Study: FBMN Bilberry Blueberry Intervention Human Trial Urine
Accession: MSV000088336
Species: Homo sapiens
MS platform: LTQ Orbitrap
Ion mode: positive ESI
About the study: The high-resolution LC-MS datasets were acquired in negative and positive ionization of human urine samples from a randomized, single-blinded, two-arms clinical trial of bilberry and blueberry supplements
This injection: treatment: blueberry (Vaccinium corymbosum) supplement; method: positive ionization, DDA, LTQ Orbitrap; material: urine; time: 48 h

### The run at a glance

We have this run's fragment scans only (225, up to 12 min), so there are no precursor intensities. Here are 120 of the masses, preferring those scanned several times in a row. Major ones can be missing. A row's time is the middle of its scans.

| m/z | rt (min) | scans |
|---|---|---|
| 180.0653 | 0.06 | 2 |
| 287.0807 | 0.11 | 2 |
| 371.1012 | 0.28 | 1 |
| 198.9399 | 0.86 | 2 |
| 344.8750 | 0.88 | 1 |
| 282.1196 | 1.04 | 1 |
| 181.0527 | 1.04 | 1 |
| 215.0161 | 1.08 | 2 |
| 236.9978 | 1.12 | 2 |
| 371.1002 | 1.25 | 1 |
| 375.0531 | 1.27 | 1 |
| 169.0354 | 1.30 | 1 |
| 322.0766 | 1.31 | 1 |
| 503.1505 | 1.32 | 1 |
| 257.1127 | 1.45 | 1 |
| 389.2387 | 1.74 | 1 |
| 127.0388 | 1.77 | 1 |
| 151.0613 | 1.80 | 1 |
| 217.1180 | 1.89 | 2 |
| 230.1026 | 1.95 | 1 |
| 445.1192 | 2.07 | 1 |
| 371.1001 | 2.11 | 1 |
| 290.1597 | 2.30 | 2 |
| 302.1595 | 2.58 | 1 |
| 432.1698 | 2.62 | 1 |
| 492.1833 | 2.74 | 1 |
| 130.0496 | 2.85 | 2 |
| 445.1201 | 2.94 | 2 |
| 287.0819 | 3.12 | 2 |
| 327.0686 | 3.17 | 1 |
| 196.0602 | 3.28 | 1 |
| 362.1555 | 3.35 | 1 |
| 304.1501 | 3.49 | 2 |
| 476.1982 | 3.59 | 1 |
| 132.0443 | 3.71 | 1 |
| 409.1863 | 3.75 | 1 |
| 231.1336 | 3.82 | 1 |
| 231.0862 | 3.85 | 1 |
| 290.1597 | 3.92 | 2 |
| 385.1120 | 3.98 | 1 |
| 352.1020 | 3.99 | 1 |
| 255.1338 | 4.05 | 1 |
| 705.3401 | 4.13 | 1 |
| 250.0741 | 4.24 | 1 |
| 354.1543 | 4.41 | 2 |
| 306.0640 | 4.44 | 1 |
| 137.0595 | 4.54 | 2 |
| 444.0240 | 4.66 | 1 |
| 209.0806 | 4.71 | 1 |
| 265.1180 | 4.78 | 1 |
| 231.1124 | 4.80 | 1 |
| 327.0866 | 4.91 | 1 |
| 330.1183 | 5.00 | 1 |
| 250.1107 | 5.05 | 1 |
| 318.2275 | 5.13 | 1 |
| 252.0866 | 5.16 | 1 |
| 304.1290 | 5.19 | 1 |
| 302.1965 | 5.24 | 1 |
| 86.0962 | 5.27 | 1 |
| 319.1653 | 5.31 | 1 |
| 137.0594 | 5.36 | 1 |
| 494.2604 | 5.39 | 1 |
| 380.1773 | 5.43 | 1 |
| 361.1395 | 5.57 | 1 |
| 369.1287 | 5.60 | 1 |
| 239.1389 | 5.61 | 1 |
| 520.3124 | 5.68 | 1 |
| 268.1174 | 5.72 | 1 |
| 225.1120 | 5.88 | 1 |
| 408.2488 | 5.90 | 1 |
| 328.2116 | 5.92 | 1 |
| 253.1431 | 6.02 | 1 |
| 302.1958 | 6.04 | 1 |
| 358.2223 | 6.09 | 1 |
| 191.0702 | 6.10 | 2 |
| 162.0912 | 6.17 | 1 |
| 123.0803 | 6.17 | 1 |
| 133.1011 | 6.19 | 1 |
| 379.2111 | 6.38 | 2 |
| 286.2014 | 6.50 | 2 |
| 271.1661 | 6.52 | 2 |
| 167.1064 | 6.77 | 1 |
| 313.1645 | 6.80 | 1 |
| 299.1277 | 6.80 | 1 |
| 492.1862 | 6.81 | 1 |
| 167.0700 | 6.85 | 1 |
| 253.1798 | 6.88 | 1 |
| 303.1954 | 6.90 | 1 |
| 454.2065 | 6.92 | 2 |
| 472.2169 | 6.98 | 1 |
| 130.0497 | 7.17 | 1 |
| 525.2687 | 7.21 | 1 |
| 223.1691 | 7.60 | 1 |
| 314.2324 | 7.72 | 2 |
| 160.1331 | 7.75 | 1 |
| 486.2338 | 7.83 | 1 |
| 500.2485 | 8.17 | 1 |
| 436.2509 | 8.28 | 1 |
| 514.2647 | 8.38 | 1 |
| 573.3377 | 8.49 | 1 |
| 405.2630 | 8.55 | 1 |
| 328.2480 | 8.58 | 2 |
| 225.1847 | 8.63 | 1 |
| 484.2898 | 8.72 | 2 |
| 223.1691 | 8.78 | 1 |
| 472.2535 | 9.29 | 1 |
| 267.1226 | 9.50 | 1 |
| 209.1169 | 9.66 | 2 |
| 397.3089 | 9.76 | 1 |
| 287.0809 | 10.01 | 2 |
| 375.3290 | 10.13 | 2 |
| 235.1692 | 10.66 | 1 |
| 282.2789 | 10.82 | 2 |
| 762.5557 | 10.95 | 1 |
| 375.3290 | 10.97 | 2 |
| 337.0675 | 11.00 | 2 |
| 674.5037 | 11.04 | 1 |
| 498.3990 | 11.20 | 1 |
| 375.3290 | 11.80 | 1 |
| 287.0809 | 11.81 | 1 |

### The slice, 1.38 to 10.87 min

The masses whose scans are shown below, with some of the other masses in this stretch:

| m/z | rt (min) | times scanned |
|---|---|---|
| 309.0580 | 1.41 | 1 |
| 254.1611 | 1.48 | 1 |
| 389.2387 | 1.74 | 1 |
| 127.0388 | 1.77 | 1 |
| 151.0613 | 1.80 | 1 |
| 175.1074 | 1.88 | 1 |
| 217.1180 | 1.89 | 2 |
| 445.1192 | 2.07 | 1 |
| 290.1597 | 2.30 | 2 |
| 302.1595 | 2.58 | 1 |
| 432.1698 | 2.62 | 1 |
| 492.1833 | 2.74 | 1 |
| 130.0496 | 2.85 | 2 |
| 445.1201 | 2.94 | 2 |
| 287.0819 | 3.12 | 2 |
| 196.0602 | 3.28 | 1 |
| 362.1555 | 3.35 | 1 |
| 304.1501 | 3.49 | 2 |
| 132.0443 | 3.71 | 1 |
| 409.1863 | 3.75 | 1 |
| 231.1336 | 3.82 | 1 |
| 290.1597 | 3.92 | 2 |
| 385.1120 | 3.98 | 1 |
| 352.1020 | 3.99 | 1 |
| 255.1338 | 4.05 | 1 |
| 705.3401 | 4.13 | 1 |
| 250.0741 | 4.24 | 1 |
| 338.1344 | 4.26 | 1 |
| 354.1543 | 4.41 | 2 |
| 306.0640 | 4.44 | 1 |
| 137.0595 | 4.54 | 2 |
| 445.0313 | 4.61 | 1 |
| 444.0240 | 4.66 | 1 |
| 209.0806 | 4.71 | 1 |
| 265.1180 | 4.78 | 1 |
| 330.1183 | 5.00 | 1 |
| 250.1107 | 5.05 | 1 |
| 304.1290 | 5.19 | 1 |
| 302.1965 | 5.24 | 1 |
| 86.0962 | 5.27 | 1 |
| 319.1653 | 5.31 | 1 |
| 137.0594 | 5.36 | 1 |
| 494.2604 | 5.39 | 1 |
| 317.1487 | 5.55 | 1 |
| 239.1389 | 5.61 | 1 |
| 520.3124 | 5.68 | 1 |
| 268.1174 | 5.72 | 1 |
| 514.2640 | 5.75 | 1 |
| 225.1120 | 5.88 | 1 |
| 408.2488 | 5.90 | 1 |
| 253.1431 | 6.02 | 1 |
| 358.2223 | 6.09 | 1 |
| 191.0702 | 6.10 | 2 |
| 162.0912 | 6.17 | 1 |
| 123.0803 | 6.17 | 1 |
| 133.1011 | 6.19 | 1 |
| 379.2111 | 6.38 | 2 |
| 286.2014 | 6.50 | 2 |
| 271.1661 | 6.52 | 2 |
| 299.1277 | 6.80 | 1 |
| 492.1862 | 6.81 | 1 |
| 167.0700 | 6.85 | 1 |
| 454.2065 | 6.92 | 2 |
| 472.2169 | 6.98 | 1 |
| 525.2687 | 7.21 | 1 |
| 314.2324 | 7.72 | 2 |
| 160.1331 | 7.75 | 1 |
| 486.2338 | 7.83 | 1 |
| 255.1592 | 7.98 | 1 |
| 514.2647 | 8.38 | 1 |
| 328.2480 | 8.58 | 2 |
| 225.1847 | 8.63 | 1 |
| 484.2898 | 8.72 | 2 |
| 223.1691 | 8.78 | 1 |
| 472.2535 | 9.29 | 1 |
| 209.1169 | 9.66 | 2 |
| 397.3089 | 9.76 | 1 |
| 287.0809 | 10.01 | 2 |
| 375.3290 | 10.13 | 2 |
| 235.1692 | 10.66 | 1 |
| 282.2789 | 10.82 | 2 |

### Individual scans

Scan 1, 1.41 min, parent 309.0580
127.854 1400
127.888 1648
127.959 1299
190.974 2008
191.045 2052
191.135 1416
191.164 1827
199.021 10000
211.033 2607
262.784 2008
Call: Tentative composition C12H14NaO8+. Some main peaks are unassigned, so the spectrum may be mixed.

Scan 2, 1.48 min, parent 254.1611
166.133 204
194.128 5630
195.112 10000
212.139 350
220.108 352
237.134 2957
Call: [M+H]+ of C11H19N5O2; a weak lead is Verpacamide A, NC(N)=NCCCC1NC(=O)C2CCCN2C1=O or something close to it. Class: Carboxylic acids and derivatives.
Assigned peaks: 194.128 C10H16N3O+; 195.112 C10H15N2O2+; 237.134 C11H17N4O2+

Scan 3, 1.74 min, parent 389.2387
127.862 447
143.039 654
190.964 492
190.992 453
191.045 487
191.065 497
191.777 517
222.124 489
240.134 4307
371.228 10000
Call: Ion C17H33N4O6+, likely [M+H]+ of C17H32N4O6; structure open.
Assigned peaks: 191.045 C9H7N2O3+; 191.065 C6H11N2O5+; 240.134 C11H18N3O3+; 371.228 C17H31N4O5+

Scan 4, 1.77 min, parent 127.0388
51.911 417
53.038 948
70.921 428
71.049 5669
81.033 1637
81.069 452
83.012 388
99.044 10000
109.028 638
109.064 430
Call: Ion formula C6H7O3+; adduct and structure open.
Assigned peaks: 53.038 C4H5+; 71.049 C4H7O+; 81.033 C5H5O+; 99.044 C5H7O2+; 109.028 C6H5O2+

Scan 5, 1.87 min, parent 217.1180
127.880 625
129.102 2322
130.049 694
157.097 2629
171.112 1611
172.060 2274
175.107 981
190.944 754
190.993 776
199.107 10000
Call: Ion C9H17N2O4+, likely [M+H]+ of C9H16N2O4; structure open. Class: Carboxylic acids and derivatives.
Assigned peaks: 129.102 C6H13N2O+; 130.049 C5H8NO3+; 157.097 C7H13N2O2+; 171.112 C8H15N2O2+; 172.060 C7H10NO4+; 175.107 C7H15N2O3+; 199.107 C9H15N2O3+
Possible structures for C9H16N2O4 [M+H]+ (probability): N-acetyltheanine, CCNC(=O)CCC(NC(C)=O)C(=O)O: 0.15; none of these: 0.85

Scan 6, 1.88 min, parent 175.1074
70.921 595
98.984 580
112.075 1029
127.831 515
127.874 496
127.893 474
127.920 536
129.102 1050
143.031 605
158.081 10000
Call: Ion C7H15N2O3+, likely [M+H]+ of C7H14N2O3; structure open.
Assigned peaks: 112.075 C6H10NO+; 129.102 C6H13N2O+; 158.081 C7H12NO3+

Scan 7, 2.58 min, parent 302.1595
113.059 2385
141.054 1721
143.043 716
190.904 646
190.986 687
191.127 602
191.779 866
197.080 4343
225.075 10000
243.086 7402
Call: Ion formula C14H24NO6+; adduct and structure open.
Assigned peaks: 113.059 C6H9O2+; 141.054 C7H9O3+; 191.127 C9H19O4+; 197.080 C10H13O4+; 225.075 C11H13O5+; 243.086 C11H15O6+

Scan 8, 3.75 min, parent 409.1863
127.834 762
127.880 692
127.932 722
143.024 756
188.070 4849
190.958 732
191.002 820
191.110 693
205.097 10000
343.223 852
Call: Ion formula C22H25N4O4+; adduct and structure open.
Assigned peaks: 188.070 C11H10NO2+; 205.097 C11H13N2O2+

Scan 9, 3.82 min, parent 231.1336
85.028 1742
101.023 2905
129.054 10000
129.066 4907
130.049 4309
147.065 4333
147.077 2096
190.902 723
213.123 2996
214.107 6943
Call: Ion C10H19N2O4+, likely [M+H]+ of C10H18N2O4; structure open.
Assigned peaks: 85.028 C4H5O2+; 101.023 C4H5O3+; 129.054 C6H9O3+; 129.066 C5H9N2O2+; 130.049 C5H8NO3+; 147.065 C6H11O4+; 147.077 C5H11N2O3+; 213.123 C10H17N2O3+; 214.107 C10H16NO4+

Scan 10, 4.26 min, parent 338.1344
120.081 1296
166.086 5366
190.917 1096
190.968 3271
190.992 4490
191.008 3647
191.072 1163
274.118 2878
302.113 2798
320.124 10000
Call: Ion formula C15H20N3O6+; adduct and structure open.
Assigned peaks: 120.081 C8H10N+; 166.086 C9H12NO2+; 191.072 C14H9N+•; 274.118 C14H16N3O3+; 302.113 C15H16N3O4+; 320.124 C15H18N3O5+
Possible structures for C15H19N3O6 [M+H]+ (probability): Asp-Gly-Phe, NC(CC(=O)O)C(=O)NCC(=O)NC(Cc1ccccc1)C(=O)O: 0.10; Gly-Asp-Phe, NCC(=O)NC(CC(=O)O)C(=O)NC(Cc1ccccc1)C(=O)O: 0.04; none of these: 0.86

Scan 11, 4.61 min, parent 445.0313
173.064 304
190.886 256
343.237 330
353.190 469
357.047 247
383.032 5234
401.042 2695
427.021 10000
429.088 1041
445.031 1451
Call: Mass differences fit H2O to 427.021, CO2 to 401.042.

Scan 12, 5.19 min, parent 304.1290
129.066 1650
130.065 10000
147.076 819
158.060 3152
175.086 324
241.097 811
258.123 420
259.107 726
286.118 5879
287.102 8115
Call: Ion C15H18N3O4+, likely [M+H]+ of C15H17N3O4; structure open.
Assigned peaks: 129.066 C5H9N2O2+; 130.065 C9H8N+; 147.076 C5H11N2O3+; 158.060 C10H8NO+; 241.097 C14H13N2O2+; 258.123 C14H16N3O2+; 259.107 C14H15N2O3+; 286.118 C15H16N3O3+; 287.102 C15H15N2O4+
Possible structures for C15H17N3O4 [M+H]+ (probability): indol-3-ylacetylglutamine, NC(=O)CCC(NC(=O)Cc1c[nH]c2ccccc12)C(=O)O: 0.38; NC(=O)CCC(NC(=O)Cc1cc2ccccc2[nH]1)C(=O)O: 0.04; none of these: 0.58

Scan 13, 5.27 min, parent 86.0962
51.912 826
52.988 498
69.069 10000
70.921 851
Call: Ion formula C5H12N+; adduct and structure open.
Assigned peaks: 69.069 C5H9+

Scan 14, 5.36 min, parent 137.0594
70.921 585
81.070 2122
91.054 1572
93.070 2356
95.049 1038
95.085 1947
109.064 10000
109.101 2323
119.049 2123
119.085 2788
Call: Ion formula C8H9O2+; adduct and structure open.
Assigned peaks: 81.070 C6H9+; 91.054 C7H7+; 93.070 C7H9+; 95.049 C6H7O+; 109.064 C7H9O+; 119.049 C8H7O+

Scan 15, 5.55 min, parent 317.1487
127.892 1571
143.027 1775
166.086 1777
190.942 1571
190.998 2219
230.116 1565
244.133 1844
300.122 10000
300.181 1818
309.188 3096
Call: Tentative composition C17H21N2O4+. Some main peaks are unassigned, so the spectrum may be mixed.

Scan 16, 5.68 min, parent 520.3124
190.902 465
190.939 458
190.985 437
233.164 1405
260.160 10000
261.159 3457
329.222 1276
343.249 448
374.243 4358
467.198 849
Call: Ion C26H42N5O6+, likely [M+H]+ of C26H41N5O6; structure open.
Assigned peaks: 233.164 C14H21N2O+; 260.160 C11H22N3O4+; 261.159 C15H21N2O2+; 329.222 C20H29N2O2+; 343.249 C20H31N4O+; 374.243 C21H32N3O3+

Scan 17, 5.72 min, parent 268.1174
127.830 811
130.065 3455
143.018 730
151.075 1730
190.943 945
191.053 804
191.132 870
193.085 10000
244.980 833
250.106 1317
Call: Ion formula C13H18NO5+; adduct and structure open. Class: Carboxylic acids and derivatives.
Assigned peaks: 130.065 C9H8N+; 151.075 C9H11O2+; 193.085 C11H13O3+; 250.106 C13H16NO4+

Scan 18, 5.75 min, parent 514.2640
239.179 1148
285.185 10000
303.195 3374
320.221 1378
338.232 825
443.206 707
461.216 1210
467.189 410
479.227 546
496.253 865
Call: Ion formula C25H40NO10+; adduct and structure open.
Assigned peaks: 239.179 C18H23+; 285.185 C19H25O2+; 303.195 C19H27O3+; 320.221 C19H30NO3+; 338.232 C19H32NO4+; 443.206 C25H31O7+; 461.216 C25H33O8+; 479.227 C25H35O9+; 496.253 C25H38NO9+

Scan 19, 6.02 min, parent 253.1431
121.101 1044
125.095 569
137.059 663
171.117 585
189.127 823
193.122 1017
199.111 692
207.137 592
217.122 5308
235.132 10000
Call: Ion C14H21O4+, likely [M+H]+ of C14H20O4; structure open.
Assigned peaks: 121.101 C9H13+; 125.095 C8H13O+; 137.059 C8H9O2+; 189.127 C13H17O+; 193.122 C12H17O2+; 199.111 C14H15O+; 207.137 C13H19O2+; 217.122 C14H17O2+; 235.132 C14H19O3+

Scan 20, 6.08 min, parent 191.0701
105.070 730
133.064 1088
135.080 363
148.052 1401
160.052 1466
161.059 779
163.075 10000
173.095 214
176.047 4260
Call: C11H12O4, seen as [M+H-H2O]+. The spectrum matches 3,4-Dimethoxycinnamic acid, C(=O)(O)C=Cc1ccc(OC)c(OC)c1 (MSI level 2).
Assigned peaks: 105.070 C8H9+; 133.064 C9H9O+; 135.080 C9H11O+; 148.052 C9H8O2+•; 160.052 C10H8O2+•; 161.059 C10H9O2+; 163.075 C10H11O2+; 176.047 C10H8O3+•

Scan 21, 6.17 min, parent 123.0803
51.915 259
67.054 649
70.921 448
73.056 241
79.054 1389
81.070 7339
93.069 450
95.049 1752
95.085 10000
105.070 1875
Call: Ion formula C8H11O+; adduct and structure open.
Assigned peaks: 67.054 C5H7+; 79.054 C6H7+; 81.070 C6H9+; 93.069 C7H9+; 95.049 C6H7O+; 95.085 C7H11+; 105.070 C8H9+

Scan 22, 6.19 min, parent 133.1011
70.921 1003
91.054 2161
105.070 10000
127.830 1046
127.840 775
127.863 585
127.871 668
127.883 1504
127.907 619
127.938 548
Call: Formula candidates: C10H13+, score 0.14. Mass differences fit C2H4 to 105.070, C3H6 to 91.054.

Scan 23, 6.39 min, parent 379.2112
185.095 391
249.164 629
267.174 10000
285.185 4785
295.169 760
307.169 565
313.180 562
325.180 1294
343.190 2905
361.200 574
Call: Ion C21H31O6+, likely [M+H]+ of C21H30O6; structure open.
Assigned peaks: 249.164 C19H21+; 267.174 C19H23O+; 285.185 C19H25O2+; 295.169 C20H23O2+; 307.169 C21H23O2+; 313.180 C20H25O3+; 325.180 C21H25O3+; 343.190 C21H27O4+; 361.200 C21H29O5+
Possible structures for C21H30O6 [M+H]+ (probability): 6-beta-Hydroxycortisol, CC12CCC(=O)C=C1C(O)CC1C2C(O)CC2(C)C1CCC2(O)C(=O)CO: 0.24; 18-hydroxycortisol, CC12CCC(=O)C=C1CCC1C2C(O)CC2(CO)C1CCC2(O)C(=O)CO: 0.17; CC12C=CC(=O)CC1(O)CCC1C2C(O)CC2(C)C1CCC2(O)C(=O)CO: 0.08; CC12CCC(=O)C=C1CC(O)C1C2C(O)CC2(C)C1CCC2(O)C(=O)CO: 0.07; CC12CCC(=O)C=C1CCC1C2C(O)CC2(C)C1CCC2(O)C(=O)C(O)O: 0.05; none of these: 0.39

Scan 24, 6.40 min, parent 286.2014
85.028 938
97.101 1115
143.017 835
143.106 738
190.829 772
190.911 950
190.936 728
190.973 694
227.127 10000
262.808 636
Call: Ion formula C15H28NO4+; adduct and structure open.
Assigned peaks: 85.028 C4H5O2+; 97.101 C7H13+; 143.106 C8H15O2+; 227.127 C12H19O4+

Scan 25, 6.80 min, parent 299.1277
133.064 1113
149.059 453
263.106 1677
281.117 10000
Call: Ion formula C18H19O4+; adduct and structure open.
Assigned peaks: 133.064 C9H9O+; 149.059 C9H9O2+; 263.106 C18H15O2+; 281.117 C18H17O3+

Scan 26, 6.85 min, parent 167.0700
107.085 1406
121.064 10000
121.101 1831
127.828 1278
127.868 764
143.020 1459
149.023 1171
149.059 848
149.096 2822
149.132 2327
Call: Ion C9H11O3+, likely [M+H]+ of C9H10O3; structure open.
Assigned peaks: 121.064 C8H9O+; 149.059 C9H9O2+

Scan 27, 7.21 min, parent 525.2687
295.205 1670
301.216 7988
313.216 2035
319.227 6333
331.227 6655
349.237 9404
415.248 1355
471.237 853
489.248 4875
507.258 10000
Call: Ion C27H41O10+, likely [M+H]+ of C27H40O10; structure open.
Assigned peaks: 295.205 C21H27O+; 301.216 C20H29O2+; 313.216 C21H29O2+; 319.227 C20H31O3+; 331.227 C21H31O3+; 349.237 C21H33O4+; 415.248 C25H35O5+; 471.237 C27H35O7+; 489.248 C27H37O8+; 507.258 C27H39O9+
Possible structures (probability): CC12CC(=O)C3C(CCC4CC(O)CCC43C)C1CCC2C(=O)COC1OC(C(=O)O)C(O)C(O)C1O as [M+H]+: 0.46; Cortolone-3-glucuronide, CC12CC(OC3OC(C(=O)O)C(O)C(O)C3O)CCC1CCC1C2C(=O)CC2(C)C1CCC2(O)C(O)CO as [M+H-H2O]+: 0.09; none of these: 0.45

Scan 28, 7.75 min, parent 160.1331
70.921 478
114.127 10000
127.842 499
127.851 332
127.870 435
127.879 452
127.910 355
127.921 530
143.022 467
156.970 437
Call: Ion formula C8H18NO2+; adduct and structure open.
Assigned peaks: 114.127 C7H16N+

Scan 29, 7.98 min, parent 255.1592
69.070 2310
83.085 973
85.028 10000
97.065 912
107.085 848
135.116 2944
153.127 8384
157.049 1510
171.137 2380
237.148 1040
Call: Ion C14H23O4+, likely [M+H]+ of C14H22O4; structure open.
Assigned peaks: 69.070 C5H9+; 83.085 C6H11+; 85.028 C4H5O2+; 97.065 C6H9O+; 107.085 C8H11+; 135.116 C10H15+; 153.127 C10H17O+; 157.049 C7H9O4+; 171.137 C10H19O2+; 237.148 C14H21O3+

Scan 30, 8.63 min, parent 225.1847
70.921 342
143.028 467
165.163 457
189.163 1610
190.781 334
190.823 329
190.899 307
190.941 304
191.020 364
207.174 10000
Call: Ion formula C14H25O2+; adduct and structure open.
Assigned peaks: 165.163 C12H21+; 189.163 C14H21+; 207.174 C14H23O+
Possible structures for C14H24O2 [M+H]+ (probability): 1,3,7,11-tetramethyl-2-oxatricyclo[5.3.1.04,8]undecan-3-ol, CC1C2(C)CCC3C(CCC31C)C(C)(O)O2: 0.12; none of these: 0.88

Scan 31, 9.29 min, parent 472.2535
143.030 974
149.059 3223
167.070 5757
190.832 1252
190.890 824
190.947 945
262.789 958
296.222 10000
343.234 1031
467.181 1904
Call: Tentative composition C23H38NO9+.
Assigned peaks: 149.059 C9H9O2+; 167.070 C9H11O3+; 296.222 C17H30NO3+

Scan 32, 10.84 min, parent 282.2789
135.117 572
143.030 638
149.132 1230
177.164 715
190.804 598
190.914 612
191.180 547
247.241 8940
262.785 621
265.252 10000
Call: Ion formula C18H36NO+; adduct and structure open.
Assigned peaks: 135.117 C10H15+; 149.132 C11H17+; 247.241 C18H31+; 265.252 C18H33O+

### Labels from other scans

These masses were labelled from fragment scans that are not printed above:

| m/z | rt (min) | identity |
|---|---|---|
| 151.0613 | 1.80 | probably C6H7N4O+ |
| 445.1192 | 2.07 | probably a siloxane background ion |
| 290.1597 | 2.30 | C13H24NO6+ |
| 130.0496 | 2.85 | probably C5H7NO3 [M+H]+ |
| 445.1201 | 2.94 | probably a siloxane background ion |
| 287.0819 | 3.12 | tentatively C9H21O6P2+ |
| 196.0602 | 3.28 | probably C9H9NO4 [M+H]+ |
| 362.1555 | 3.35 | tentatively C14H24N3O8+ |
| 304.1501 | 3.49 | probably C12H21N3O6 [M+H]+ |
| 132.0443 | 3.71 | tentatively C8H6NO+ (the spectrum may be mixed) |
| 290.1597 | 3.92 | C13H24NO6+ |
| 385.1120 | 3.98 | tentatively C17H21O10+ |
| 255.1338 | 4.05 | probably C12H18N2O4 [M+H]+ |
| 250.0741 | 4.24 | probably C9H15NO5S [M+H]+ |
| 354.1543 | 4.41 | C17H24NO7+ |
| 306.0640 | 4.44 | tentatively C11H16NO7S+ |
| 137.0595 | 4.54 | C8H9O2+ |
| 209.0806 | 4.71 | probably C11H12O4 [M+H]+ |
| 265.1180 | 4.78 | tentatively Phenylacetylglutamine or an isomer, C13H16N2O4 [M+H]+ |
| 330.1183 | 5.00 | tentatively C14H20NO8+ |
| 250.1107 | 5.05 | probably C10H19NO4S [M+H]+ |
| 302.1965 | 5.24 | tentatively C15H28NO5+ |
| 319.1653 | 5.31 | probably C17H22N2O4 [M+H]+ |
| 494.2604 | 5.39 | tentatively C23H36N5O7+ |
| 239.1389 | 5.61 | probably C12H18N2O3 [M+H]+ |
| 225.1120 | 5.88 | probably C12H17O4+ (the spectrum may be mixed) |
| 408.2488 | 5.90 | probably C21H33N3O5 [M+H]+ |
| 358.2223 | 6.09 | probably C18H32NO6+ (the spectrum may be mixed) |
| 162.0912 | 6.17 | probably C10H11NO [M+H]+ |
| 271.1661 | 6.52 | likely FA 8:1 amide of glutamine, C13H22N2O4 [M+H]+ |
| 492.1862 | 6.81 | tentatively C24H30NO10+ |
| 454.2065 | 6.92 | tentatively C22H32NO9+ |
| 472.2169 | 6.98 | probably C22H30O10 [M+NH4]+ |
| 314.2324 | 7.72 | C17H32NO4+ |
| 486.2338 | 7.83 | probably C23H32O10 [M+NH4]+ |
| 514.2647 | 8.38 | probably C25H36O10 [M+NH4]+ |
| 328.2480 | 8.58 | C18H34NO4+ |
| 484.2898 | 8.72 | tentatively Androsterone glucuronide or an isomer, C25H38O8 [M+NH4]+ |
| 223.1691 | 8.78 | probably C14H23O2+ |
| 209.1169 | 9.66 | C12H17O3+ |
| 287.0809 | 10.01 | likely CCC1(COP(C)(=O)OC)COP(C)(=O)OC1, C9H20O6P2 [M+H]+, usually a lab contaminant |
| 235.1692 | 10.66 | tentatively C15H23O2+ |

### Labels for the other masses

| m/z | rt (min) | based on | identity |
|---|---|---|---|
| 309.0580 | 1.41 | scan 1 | tentatively C12H14NaO8+ (the spectrum may be mixed) |
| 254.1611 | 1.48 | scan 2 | tentatively Verpacamide A or an isomer, C11H19N5O2 [M+H]+ |
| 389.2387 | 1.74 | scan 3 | probably C17H32N4O6 [M+H]+ |
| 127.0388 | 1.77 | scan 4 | C6H7O3+ |
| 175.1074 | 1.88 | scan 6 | probably C7H14N2O3 [M+H]+ |
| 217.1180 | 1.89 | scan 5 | probably C9H16N2O4 [M+H]+ |
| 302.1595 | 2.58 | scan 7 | C14H24NO6+ |
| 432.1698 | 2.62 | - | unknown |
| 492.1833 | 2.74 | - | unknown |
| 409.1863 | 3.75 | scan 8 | C22H25N4O4+ |
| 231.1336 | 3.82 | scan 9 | probably C10H18N2O4 [M+H]+ |
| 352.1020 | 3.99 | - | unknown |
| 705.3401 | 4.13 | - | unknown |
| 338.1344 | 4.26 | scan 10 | C15H20N3O6+ |
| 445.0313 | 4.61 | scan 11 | unknown |
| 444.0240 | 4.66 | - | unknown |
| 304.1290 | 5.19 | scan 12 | probably C15H17N3O4 [M+H]+ |
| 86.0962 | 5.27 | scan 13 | C5H12N+ |
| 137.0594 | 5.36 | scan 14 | C8H9O2+ |
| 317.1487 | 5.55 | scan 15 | tentatively C17H21N2O4+ (the spectrum may be mixed) |
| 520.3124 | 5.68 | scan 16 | probably C26H41N5O6 [M+H]+ |
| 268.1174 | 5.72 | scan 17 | C13H18NO5+ |
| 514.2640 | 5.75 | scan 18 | C25H40NO10+ |
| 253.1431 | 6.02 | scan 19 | probably C14H20O4 [M+H]+ |
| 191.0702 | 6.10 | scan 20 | putatively 3,4-Dimethoxycinnamic acid, C11H12O4 [M+H-H2O]+ |
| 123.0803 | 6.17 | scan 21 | C8H11O+ |
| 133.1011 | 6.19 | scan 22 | unknown |
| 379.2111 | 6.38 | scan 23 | probably C21H30O6 [M+H]+ |
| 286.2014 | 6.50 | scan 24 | C15H28NO4+ |
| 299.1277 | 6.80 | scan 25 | C18H19O4+ |
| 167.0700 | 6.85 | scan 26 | probably C9H10O3 [M+H]+ |
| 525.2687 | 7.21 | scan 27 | probably C27H40O10 [M+H]+ |
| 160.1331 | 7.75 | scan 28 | C8H18NO2+ |
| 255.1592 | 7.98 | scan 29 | probably C14H22O4 [M+H]+ |
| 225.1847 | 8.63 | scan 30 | C14H25O2+ |
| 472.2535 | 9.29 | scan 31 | tentatively C23H38NO9+ |
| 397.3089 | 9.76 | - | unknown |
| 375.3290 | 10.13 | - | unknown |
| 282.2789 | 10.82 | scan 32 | C18H36NO+ |